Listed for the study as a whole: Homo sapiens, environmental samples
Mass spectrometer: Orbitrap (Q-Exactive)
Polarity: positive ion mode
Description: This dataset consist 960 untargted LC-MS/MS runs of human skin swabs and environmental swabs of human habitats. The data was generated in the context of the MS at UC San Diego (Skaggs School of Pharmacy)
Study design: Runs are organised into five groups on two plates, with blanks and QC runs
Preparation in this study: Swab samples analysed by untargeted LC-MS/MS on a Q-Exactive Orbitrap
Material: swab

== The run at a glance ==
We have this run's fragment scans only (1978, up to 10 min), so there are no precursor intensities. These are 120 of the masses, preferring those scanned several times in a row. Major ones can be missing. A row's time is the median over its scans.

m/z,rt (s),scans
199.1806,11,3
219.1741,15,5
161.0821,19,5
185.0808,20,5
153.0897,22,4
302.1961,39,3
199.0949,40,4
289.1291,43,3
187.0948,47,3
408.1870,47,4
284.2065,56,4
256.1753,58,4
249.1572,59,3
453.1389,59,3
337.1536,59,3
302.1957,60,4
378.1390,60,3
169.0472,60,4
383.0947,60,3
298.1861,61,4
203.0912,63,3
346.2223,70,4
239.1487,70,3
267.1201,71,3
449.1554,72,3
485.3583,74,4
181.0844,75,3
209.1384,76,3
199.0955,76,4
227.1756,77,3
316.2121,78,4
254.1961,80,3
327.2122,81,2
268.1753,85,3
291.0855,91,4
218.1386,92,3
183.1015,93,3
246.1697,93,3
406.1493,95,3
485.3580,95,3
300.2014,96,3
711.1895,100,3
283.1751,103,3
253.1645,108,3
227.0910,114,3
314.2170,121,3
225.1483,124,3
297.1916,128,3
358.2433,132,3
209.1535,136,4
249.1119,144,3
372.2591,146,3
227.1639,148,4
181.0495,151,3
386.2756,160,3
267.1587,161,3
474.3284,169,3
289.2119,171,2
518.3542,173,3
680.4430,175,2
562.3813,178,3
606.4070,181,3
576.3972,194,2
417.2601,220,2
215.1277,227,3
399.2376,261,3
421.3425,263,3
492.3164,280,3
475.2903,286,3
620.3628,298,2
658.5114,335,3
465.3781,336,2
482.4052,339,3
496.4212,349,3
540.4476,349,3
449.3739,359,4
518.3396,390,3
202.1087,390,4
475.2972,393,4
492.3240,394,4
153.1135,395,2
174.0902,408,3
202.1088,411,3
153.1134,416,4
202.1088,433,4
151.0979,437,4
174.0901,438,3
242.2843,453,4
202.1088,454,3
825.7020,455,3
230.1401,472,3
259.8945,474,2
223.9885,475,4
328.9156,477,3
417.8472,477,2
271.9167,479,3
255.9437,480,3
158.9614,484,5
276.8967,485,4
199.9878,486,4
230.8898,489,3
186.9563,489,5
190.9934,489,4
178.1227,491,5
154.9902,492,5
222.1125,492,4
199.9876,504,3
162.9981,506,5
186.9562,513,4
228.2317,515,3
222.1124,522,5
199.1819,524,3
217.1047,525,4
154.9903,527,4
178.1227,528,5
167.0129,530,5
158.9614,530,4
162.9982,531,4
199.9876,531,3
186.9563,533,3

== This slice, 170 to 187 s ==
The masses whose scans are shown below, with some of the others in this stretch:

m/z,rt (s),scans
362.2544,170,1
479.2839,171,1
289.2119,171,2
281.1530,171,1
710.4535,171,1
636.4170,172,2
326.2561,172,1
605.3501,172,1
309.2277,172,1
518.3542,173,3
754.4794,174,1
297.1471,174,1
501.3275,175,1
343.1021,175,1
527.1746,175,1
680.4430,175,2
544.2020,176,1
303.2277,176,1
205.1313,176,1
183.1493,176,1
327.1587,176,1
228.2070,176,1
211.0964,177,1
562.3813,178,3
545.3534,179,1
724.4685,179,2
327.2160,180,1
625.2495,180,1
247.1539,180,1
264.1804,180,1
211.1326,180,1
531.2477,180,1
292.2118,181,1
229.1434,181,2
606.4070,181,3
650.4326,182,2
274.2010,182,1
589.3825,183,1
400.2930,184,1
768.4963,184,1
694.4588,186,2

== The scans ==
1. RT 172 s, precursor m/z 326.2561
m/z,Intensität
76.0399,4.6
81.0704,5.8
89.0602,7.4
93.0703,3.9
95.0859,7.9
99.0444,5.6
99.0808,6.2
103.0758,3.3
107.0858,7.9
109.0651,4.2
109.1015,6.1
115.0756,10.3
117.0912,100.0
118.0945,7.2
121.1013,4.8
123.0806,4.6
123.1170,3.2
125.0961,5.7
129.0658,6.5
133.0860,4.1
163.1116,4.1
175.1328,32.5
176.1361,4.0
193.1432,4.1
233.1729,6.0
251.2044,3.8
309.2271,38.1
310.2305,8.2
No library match. Formula: undetermined. Low-mass fragments fit 129.0658 C5H9N2O2+, 125.0961 C8H13O+, 117.0912 C6H13O2+, 115.0756 C6H11O2+, 109.1015 C8H13+, 107.0858 C8H11+, 99.0808 C6H11O+, 99.0444 C5H7O2+, 95.0859 C7H11+, 89.0602 C4H9O2+, 81.0704 C6H9+.

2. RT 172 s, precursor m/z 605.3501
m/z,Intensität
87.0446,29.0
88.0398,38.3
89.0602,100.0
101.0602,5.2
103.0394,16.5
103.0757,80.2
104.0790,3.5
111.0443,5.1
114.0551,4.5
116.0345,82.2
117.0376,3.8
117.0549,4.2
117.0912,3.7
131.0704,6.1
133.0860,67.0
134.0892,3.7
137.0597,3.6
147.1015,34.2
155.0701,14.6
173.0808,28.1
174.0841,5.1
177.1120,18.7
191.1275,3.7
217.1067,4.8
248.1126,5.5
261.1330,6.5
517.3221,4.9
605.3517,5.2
Best ion formula, uncertain: C28H54NaO12+. This spectrum alone may not be enough to confirm it. Confidence 0.76.
Annotated peaks: 87.0446 C4H7O2+; 89.0602 C4H9O2+; 101.0602 C5H9O2+; 103.0394 C4H7O3+; 103.0757 C5H11O2+; 111.0443 C6H7O2+; 117.0549 C5H9O3+; 131.0704 C6H11O3+; 147.1015 C7H15O3+; 155.0701 C8H11O3+; 173.0808 C8H13O4+; 217.1067 C10H17O5+; 261.1330 C12H21O6+; 517.3221 C23H49O12+ (loss of C5H5Na); 605.3517 C28H54NaO12+ (precursor)
Possible structures for C28H54O12 [M+Na]+ (probability): CCCCCCCCCC(=O)OCCOCCOCCOCCOCCOCCOCCOCCOCC(=O)O (52%); something else (48%)

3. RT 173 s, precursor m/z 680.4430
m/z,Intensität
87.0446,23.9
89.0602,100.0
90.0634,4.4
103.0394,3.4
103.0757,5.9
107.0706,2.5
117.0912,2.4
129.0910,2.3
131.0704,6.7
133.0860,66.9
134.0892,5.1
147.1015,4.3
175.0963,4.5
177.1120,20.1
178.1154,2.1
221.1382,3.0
C30H66NO15+; most likely C30H62O15 as [M+NH4]+. No structure assigned. Confidence 0.87. Likely class: Organooxygen compounds.
Annotated peaks: 87.0446 C4H7O2+; 89.0602 C4H9O2+; 103.0757 C5H11O2+; 131.0704 C6H11O3+; 147.1015 C7H15O3+; 175.0963 C8H15O4+
Possible structures for C30H62O15 [M+NH4]+ (probability): CCOCCOCCOCCOCCOCCOCCOCCOCCOCCOCCOCCOCCOCCOCCO (43%); OCCOCCOCCOCCOCCOCCOCCCCOCCOCCOCCOCCOCCOCCOCCO (17%); something else (40%)

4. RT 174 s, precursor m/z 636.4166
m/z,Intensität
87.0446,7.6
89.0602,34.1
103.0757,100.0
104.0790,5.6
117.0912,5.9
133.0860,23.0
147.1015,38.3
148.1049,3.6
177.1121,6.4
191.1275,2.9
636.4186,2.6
C28H62NO14+; most likely C28H58O14 as [M+NH4]+. No structure assigned. Confidence 0.87. Likely class: Organooxygen compounds.
Annotated peaks: 87.0446 C4H7O2+; 89.0602 C4H9O2+; 103.0757 C5H11O2+; 117.0912 C6H13O2+; 147.1015 C7H15O3+; 636.4186 C28H62NO14+ (precursor)
Possible structures for C28H58O14 [M+NH4]+ (probability): COCCOCCOCCOCCOCCOCCOCCOCCOCCOCCOCCOCCOCCOC (49%); something else (51%)

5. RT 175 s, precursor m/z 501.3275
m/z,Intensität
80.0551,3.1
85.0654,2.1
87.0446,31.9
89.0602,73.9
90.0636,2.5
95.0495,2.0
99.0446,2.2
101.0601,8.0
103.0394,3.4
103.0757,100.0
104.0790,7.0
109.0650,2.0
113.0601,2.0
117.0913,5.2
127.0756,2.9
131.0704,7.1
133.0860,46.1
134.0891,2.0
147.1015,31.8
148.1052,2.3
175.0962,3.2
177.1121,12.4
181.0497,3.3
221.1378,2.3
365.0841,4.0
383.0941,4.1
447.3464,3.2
C23H49O11+; most likely C23H48O11 as [M+H]+. No structure assigned. Confidence 0.82. Likely class: Organooxygen compounds.
Annotated peaks: 87.0446 C4H7O2+; 89.0602 C4H9O2+; 101.0601 C5H9O2+; 103.0757 C5H11O2+; 117.0913 C6H13O2+; 131.0704 C6H11O3+; 147.1015 C7H15O3+

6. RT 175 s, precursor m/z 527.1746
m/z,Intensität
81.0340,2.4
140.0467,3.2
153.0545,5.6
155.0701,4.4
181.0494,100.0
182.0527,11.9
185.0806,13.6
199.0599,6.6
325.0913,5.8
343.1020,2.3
Tentatively COc1cc(C(=O)OCC2OC(Oc3cc(OC)c(OC)c(OC)c3)C(O)C(O)C2O)cc(OC)c1O or a related isomer (C24H30O13, [M+H]+). Confidence 0.53. Likely class: Tannins.
Annotated peaks: 153.0545 C8H9O3+; 155.0701 C8H11O3+; 181.0494 C9H9O4+; 185.0806 C9H13O4+; 199.0599 C9H11O5+
Possible structures for C24H30O13 [M+H]+ (probability): COc1cc(C(=O)OCC2OC(Oc3cc(OC)c(OC)c(OC)c3)C(O)C(O)C2O)cc(OC)c1O (12%); COc1cc(OC)c(OC2OC(COC(=O)c3cc(OC)c(O)c(OC)c3)C(O)C(O)C2O)c(OC)c1 (in silico) (4%); something else (84%)

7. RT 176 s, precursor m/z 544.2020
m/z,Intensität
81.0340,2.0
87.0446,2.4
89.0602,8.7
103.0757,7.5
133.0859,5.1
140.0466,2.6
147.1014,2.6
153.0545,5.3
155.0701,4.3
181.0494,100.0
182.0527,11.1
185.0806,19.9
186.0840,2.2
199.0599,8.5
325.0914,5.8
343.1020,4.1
Appears at about the same time as scan 6, and together they fit one molecule, C24H30O13, as [M+H]+ there and [M+NH4]+ here. Tentatively COc1cc(C(=O)OCC2OC(Oc3cc(OC)c(OC)c(OC)c3)C(O)C(O)C2O)cc(OC)c1O or a related isomer (C24H30O13, [M+NH4]+). Confidence 0.53. Likely class: Tannins.
Annotated peaks: 89.0602 C4H9O2+; 103.0757 C5H11O2+; 153.0545 C8H9O3+; 155.0701 C8H11O3+; 181.0494 C9H9O4+; 185.0806 C9H13O4+; 199.0599 C9H11O5+; 325.0914 C15H17O8+; 343.1020 C15H19O9+
Possible structures for C24H30O13 [M+NH4]+ (probability): COc1cc(C(=O)OCC2OC(Oc3cc(OC)c(OC)c(OC)c3)C(O)C(O)C2O)cc(OC)c1O (38%); something else (62%)

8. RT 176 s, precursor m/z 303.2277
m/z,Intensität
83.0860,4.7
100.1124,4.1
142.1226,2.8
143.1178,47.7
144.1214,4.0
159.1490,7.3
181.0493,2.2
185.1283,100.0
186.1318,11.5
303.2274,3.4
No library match. Tentative formulas, best first: C15H31N2O4+ 0.81. If right, neutral C15H30N2O4, [M+H]+. Assuming C15H31N2O4+: fragments: 185.1283 C9H17N2O2+, 159.1490 C8H19N2O+, 143.1178 C7H15N2O+, 100.1124 C6H14N+, 83.0860 C6H11+.

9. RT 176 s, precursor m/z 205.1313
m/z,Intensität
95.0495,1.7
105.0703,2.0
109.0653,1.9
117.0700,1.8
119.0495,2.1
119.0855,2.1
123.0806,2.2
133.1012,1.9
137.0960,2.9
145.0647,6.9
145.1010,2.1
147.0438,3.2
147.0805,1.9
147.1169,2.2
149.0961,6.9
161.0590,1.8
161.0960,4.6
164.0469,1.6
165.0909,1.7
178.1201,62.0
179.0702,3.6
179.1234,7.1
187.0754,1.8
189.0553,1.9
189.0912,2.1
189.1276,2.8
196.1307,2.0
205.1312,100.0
Best ion formula, uncertain: C10H18N2NaO+. Confidence 0.85.
Annotated peaks: 137.0960 C9H13O+ (loss of CH5N2Na); 149.0961 C10H13O+; 178.1201 C9H17NNaO+ (loss of HCN); 205.1312 C10H18N2NaO+ (precursor)

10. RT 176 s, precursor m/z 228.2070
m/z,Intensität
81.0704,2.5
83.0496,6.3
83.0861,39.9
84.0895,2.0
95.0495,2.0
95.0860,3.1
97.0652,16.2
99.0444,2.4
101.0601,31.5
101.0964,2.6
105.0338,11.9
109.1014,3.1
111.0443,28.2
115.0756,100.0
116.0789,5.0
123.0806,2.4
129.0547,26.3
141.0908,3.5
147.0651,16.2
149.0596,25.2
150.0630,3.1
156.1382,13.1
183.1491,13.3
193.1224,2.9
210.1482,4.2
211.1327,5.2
Best ion formula, uncertain: C12H26N3O+. This scan alone may not settle the call. Much of the strong signal is not assigned to this ion.

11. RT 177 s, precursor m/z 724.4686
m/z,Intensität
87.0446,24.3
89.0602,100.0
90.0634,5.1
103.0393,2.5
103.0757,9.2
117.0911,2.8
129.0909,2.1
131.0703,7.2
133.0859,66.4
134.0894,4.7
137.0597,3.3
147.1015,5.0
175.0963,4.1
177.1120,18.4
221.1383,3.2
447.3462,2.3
Best ion formula, uncertain: C32H70NO16+. Confidence 0.59.
Annotated peaks: 87.0446 C4H7O2+; 89.0602 C4H9O2+; 103.0757 C5H11O2+; 131.0703 C6H11O3+; 147.1015 C7H15O3+; 175.0963 C8H15O4+
Possible structures for C32H66O16 [M+NH4]+ (probability): OCCOCCOCCOCCOCCOCCOCCOCCCCOCCOCCOCCOCCOCCOCCOCCO (in silico) (11%); CCOCCOCCOCCOCCOCCOCCOCCOCCOCCOCCOCCOCCOCCOCCOCCO (4%); something else (85%)

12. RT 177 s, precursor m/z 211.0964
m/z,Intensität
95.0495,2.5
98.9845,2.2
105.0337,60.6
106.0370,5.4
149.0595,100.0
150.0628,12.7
[M+H]+ of C11H14O4, probably 2-(2-Hydroxyethoxy)ethyl benzoate, O=C(OCCOCCO)c1ccccc1. Confidence 0.76. Likely class: Benzene and substituted derivatives.
Annotated peaks: 105.0337 C7H5O+ benzoyl; 149.0595 C9H9O2+ (*CCOC(=O)c1ccccc1)
Possible structures for C11H14O4 [M+H]+ (probability): 2-(2-Hydroxyethoxy)ethyl benzoate, O=C(OCCOCCO)c1ccccc1 (76%); something else (24%)

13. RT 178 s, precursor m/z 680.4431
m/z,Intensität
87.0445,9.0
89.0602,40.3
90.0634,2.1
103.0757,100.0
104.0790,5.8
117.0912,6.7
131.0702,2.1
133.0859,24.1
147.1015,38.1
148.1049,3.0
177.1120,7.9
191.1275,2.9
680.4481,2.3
[M+NH4]+ of C30H62O15; best candidate, uncertain: COCCOCCOCCOCCOCCOCCOCCOCCOCCOCCOCCOCCOCCOCCOC. Confidence 0.60.
Annotated peaks: 87.0445 C4H7O2+; 89.0602 C4H9O2+; 103.0757 C5H11O2+; 117.0912 C6H13O2+; 147.1015 C7H15O3+; 680.4481 C30H66NO15+ (precursor)
Possible structures for C30H62O15 [M+NH4]+ (probability): COCCOCCOCCOCCOCCOCCOCCOCCOCCOCCOCCOCCOCCOCCOC (60%); something else (40%)

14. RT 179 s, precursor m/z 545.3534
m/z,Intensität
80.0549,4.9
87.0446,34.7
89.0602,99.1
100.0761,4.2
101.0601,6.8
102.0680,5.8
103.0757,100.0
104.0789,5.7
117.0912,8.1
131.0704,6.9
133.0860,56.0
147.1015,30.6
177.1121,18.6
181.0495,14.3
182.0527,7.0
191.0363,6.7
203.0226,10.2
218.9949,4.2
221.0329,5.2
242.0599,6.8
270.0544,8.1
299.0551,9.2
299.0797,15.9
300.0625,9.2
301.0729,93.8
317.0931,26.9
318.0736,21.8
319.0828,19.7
Best ion formula, uncertain: C25H53O12+. Confidence 0.84.
Annotated peaks: 87.0446 C4H7O2+; 89.0602 C4H9O2+; 101.0601 C5H9O2+; 103.0757 C5H11O2+; 117.0912 C6H13O2+; 131.0704 C6H11O3+; 147.1015 C7H15O3+; 181.0495 C9H9O4+
Possible structures for C25H52O12 [M+H]+ (probability): OCCOCCOCCCOCCOCCOCCCOCCOCCOCCCOCCOCCO (20%); CCCOCCOCCOCCOCCOCCOCCOCCOCCOCCOCCOCCO (3%); something else (77%)

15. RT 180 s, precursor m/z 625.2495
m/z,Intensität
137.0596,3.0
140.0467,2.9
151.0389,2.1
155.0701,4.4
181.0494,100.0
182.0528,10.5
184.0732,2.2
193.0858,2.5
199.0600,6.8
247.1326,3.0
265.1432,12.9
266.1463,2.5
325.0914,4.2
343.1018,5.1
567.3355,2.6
Tentatively COc1cc(C(=O)OCC2OC(OC3CC4(C)COC(C)(C3)C4(O)C=CC(C)=CC(=O)O)C(O)C(O)C2O)cc(OC)c1O or a related isomer (C30H40O14, [M+H]+). Confidence 0.64. Likely class: Tannins.
Annotated peaks: 155.0701 C8H11O3+; 181.0494 C9H9O4+; 199.0600 C9H11O5+; 265.1432 C15H21O4+; 325.0914 C15H17O8+

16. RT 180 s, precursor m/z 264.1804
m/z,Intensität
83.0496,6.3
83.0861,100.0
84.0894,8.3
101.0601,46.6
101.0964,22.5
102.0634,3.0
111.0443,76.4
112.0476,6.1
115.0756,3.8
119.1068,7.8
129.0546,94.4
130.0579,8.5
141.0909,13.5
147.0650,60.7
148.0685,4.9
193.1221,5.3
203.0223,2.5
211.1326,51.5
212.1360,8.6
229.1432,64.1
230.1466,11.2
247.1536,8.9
C12H26NO5+; most likely C12H22O5 as [M+NH4]+. No structure assigned. Confidence 0.99.
Annotated peaks: 83.0496 C5H7O+; 83.0861 C6H11+; 101.0601 C5H9O2+; 101.0964 C6H13O+; 111.0443 C6H7O2+; 119.1068 C6H15O2+; 129.0546 C6H9O3+; 141.0909 C8H13O2+; 147.0650 C6H11O4+; 193.1221 C12H17O2+; 211.1326 C12H19O3+ (loss of 2 H2O + NH3); 229.1432 C12H21O4+ (loss of H2O + NH3); 247.1536 C12H23O5+ (loss of NH3)

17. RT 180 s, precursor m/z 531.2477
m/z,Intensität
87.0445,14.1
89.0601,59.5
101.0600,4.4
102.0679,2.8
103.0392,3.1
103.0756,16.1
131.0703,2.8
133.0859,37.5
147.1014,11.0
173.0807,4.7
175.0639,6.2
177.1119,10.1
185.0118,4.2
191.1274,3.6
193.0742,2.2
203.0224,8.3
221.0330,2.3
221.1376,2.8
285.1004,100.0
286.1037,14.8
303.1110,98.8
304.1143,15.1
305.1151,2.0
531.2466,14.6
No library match. Tentative formulas, best first: C23H39N4O8S+ 0.16. Low-mass fragments fit 147.1014 C7H15O3+, 103.0756 C5H11O2+, 89.0601 C4H9O2+, 87.0445 C4H7O2+. Often a marker: 89.0601 (polyethylene glycol unit); isomers are possible.

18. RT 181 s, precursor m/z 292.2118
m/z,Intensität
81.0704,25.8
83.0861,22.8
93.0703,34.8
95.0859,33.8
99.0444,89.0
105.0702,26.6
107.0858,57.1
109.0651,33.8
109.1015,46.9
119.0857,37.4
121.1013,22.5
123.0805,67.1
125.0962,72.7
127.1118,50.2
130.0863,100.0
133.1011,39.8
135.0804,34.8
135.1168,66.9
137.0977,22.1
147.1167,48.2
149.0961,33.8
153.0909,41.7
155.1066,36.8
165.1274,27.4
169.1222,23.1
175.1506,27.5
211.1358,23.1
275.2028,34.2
Best ion formula, uncertain: C14H30NO5+. Another ion of the same compound would help confirm this. Confidence 0.69.
Annotated peaks: 81.0704 C6H9+; 83.0861 C6H11+; 93.0703 C7H9+; 95.0859 C7H11+; 99.0444 C5H7O2+; 105.0702 C8H9+; 107.0858 C8H11+; 109.0651 C7H9O+; 109.1015 C8H13+; 119.0857 C9H11+; 121.1013 C9H13+; 123.0805 C8H11O+; 125.0962 C8H13O+; 127.1118 C8H15O+; 130.0863 C6H12NO2+; 135.0804 C9H11O+; 135.1168 C10H15+; 147.1167 C11H15+; 149.0961 C10H13O+; 153.0909 C9H13O2+; 155.1066 C9H15O2+; 165.1274 C11H17O+

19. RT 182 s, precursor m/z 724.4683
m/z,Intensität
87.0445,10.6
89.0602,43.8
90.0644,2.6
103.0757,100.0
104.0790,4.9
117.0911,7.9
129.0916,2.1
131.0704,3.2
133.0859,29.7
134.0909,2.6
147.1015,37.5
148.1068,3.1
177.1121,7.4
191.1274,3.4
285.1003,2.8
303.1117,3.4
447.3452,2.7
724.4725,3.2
[M+NH4]+ of C32H66O16; best candidate, uncertain: COCCOCCOCCOCCOCCOCCOCCOCCOCCOCCOCCOCCOCCOCCOCCOC. Confidence 0.66. Likely class: Organooxygen compounds.
Annotated peaks: 87.0445 C4H7O2+; 89.0602 C4H9O2+; 103.0757 C5H11O2+; 117.0911 C6H13O2+; 147.1015 C7H15O3+; 724.4725 C32H70NO16+ (precursor)
Possible structures for C32H66O16 [M+NH4]+ (probability): COCCOCCOCCOCCOCCOCCOCCOCCOCCOCCOCCOCCOCCOCCOCCOC (66%); something else (34%)

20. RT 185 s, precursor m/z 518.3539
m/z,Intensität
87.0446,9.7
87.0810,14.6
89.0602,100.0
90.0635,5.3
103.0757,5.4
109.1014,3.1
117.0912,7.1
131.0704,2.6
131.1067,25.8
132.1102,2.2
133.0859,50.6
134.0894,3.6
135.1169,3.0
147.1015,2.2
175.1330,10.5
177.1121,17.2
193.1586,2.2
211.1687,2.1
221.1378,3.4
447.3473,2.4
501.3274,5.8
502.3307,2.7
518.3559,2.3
Appears at about the same time as scan 5, and together they fit one molecule, C23H48O11, as [M+H]+ there and [M+NH4]+ here. The ion is then C23H52NO11+.
Annotated peaks: 87.0446 C4H7O2+; 87.0810 C5H11O+; 89.0602 C4H9O2+; 103.0757 C5H11O2+; 117.0912 C6H13O2+; 131.1067 C7H15O2+; 175.1330 C9H19O3+; 501.3274 C23H49O11+ (loss of NH3); 518.3559 C23H52NO11+ (precursor)
Possible structures for C23H48O11 [M+NH4]+ (probability): CCCOCCOCCOCCOCCOCCOCCOCCOCCOCCOCCO (22%); CC(C)OCCOCCOCCOCCOCCOCCOCCOCCOCCOCCO (18%); something else (60%)

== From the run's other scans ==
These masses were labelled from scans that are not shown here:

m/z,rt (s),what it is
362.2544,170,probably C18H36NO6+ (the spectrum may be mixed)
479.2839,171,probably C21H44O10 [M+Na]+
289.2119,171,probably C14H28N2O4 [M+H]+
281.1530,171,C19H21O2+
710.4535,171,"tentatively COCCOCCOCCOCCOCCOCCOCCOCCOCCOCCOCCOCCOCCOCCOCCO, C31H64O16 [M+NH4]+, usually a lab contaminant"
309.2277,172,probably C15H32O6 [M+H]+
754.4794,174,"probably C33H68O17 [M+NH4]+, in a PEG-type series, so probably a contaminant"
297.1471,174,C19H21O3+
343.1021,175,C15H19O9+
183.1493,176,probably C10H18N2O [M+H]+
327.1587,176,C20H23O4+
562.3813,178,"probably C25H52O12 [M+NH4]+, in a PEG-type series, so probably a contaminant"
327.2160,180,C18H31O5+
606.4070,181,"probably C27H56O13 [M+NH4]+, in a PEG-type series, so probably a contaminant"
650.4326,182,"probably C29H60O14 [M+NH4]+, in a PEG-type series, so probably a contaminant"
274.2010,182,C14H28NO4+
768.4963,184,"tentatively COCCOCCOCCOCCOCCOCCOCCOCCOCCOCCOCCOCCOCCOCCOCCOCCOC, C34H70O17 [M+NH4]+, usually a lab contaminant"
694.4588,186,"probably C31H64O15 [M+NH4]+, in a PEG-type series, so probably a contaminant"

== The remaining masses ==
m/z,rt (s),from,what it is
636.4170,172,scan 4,"probably C28H58O14 [M+NH4]+, in a PEG-type series, so probably a contaminant"
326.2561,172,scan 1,unassigned
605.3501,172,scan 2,tentatively C28H54NaO12+
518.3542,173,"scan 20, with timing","probably [M+NH4]+ of the molecule that gives 501.3275 (C23H48O11), in a PEG-type series, so probably a contaminant"
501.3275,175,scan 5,"probably C23H48O11 [M+H]+, in a PEG-type series, so probably a contaminant"
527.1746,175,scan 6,"tentatively COc1cc(C(=O)OCC2OC(Oc3cc(OC)c(OC)c(OC)c3)C(O)C(O)C2O)cc(OC)c1O or an isomer, C24H30O13 [M+H]+"
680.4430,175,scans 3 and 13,"tentatively COCCOCCOCCOCCOCCOCCOCCOCCOCCOCCOCCOCCOCCOCCOC, C30H62O15 [M+NH4]+, usually a lab contaminant"
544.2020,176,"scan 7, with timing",probably [M+NH4]+ of the molecule that gives 527.1746 (C24H30O13)
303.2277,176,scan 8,unassigned
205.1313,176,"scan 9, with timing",probably [M+Na]+ of the molecule that gives 183.1493 (C10H18N2O)
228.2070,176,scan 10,tentatively C12H26N3O+ (the spectrum may be mixed)
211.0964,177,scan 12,"likely 2-(2-Hydroxyethoxy)ethyl benzoate, C11H14O4 [M+H]+, usually a lab contaminant"
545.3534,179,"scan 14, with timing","probably [M+H]+ of the molecule that gives 562.3813 (C25H52O12), in a PEG-type series, so probably a contaminant"
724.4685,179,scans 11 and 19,"tentatively COCCOCCOCCOCCOCCOCCOCCOCCOCCOCCOCCOCCOCCOCCOCCOC, C32H66O16 [M+NH4]+, usually a lab contaminant"
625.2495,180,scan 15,"tentatively COc1cc(C(=O)OCC2OC(OC3CC4(C)COC(C)(C3)C4(O)C=CC(C)=CC(=O)O)C(O)C(O)C2O)cc(OC)c1O or an isomer, C30H40O14 [M+H]+"
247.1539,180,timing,probably [M+H]+ of the molecule that gives 264.1804 (C12H22O5)
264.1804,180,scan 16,probably C12H22O5 [M+NH4]+
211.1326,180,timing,probably [M+H-2H2O]+ of the molecule that gives 264.1804 (C12H22O5)
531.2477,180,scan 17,unassigned
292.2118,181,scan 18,tentatively C14H30NO5+
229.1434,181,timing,probably [M+H-H2O]+ of the molecule that gives 264.1804 (C12H22O5)
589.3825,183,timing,"probably [M+H]+ of the molecule that gives 606.4070 (C27H56O13), in a PEG-type series, so probably a contaminant"
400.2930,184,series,"likely an ethoxylated polymer, one of a series with steps of C2H4O"

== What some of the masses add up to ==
- At 175 s, 2 masses probably come from one molecule, C23H48O11, in a PEG-type series, so probably a contaminant: 501.3275 [M+H]+ and 518.3542 [M+NH4]+.
- At 175 s, 2 masses probably come from one molecule, tentatively COc1cc(C(=O)OCC2OC(Oc3cc(OC)c(OC)c(OC)c3)C(O)C(O)C2O)cc(OC)c1O or an isomer (C24H30O13): 527.1746 [M+H]+ and 544.2020 [M+NH4]+.
- At 176 s, 2 masses probably come from one molecule, C10H18N2O: 183.1493 [M+H]+ and 205.1313 [M+Na]+.
- At 178 s, 2 masses probably come from one molecule, C25H52O12, in a PEG-type series, so probably a contaminant: 562.3813 [M+NH4]+ and 545.3534 [M+H]+.
- At 180 s, 4 masses probably come from one molecule, C12H22O5: 264.1804 [M+NH4]+, 247.1539 [M+H]+, 229.1434 [M+H-H2O]+ and 211.1326 [M+H-2H2O]+.
- At 181 s, 2 masses probably come from one molecule, C27H56O13, in a PEG-type series, so probably a contaminant: 606.4070 [M+NH4]+ and 589.3825 [M+H]+.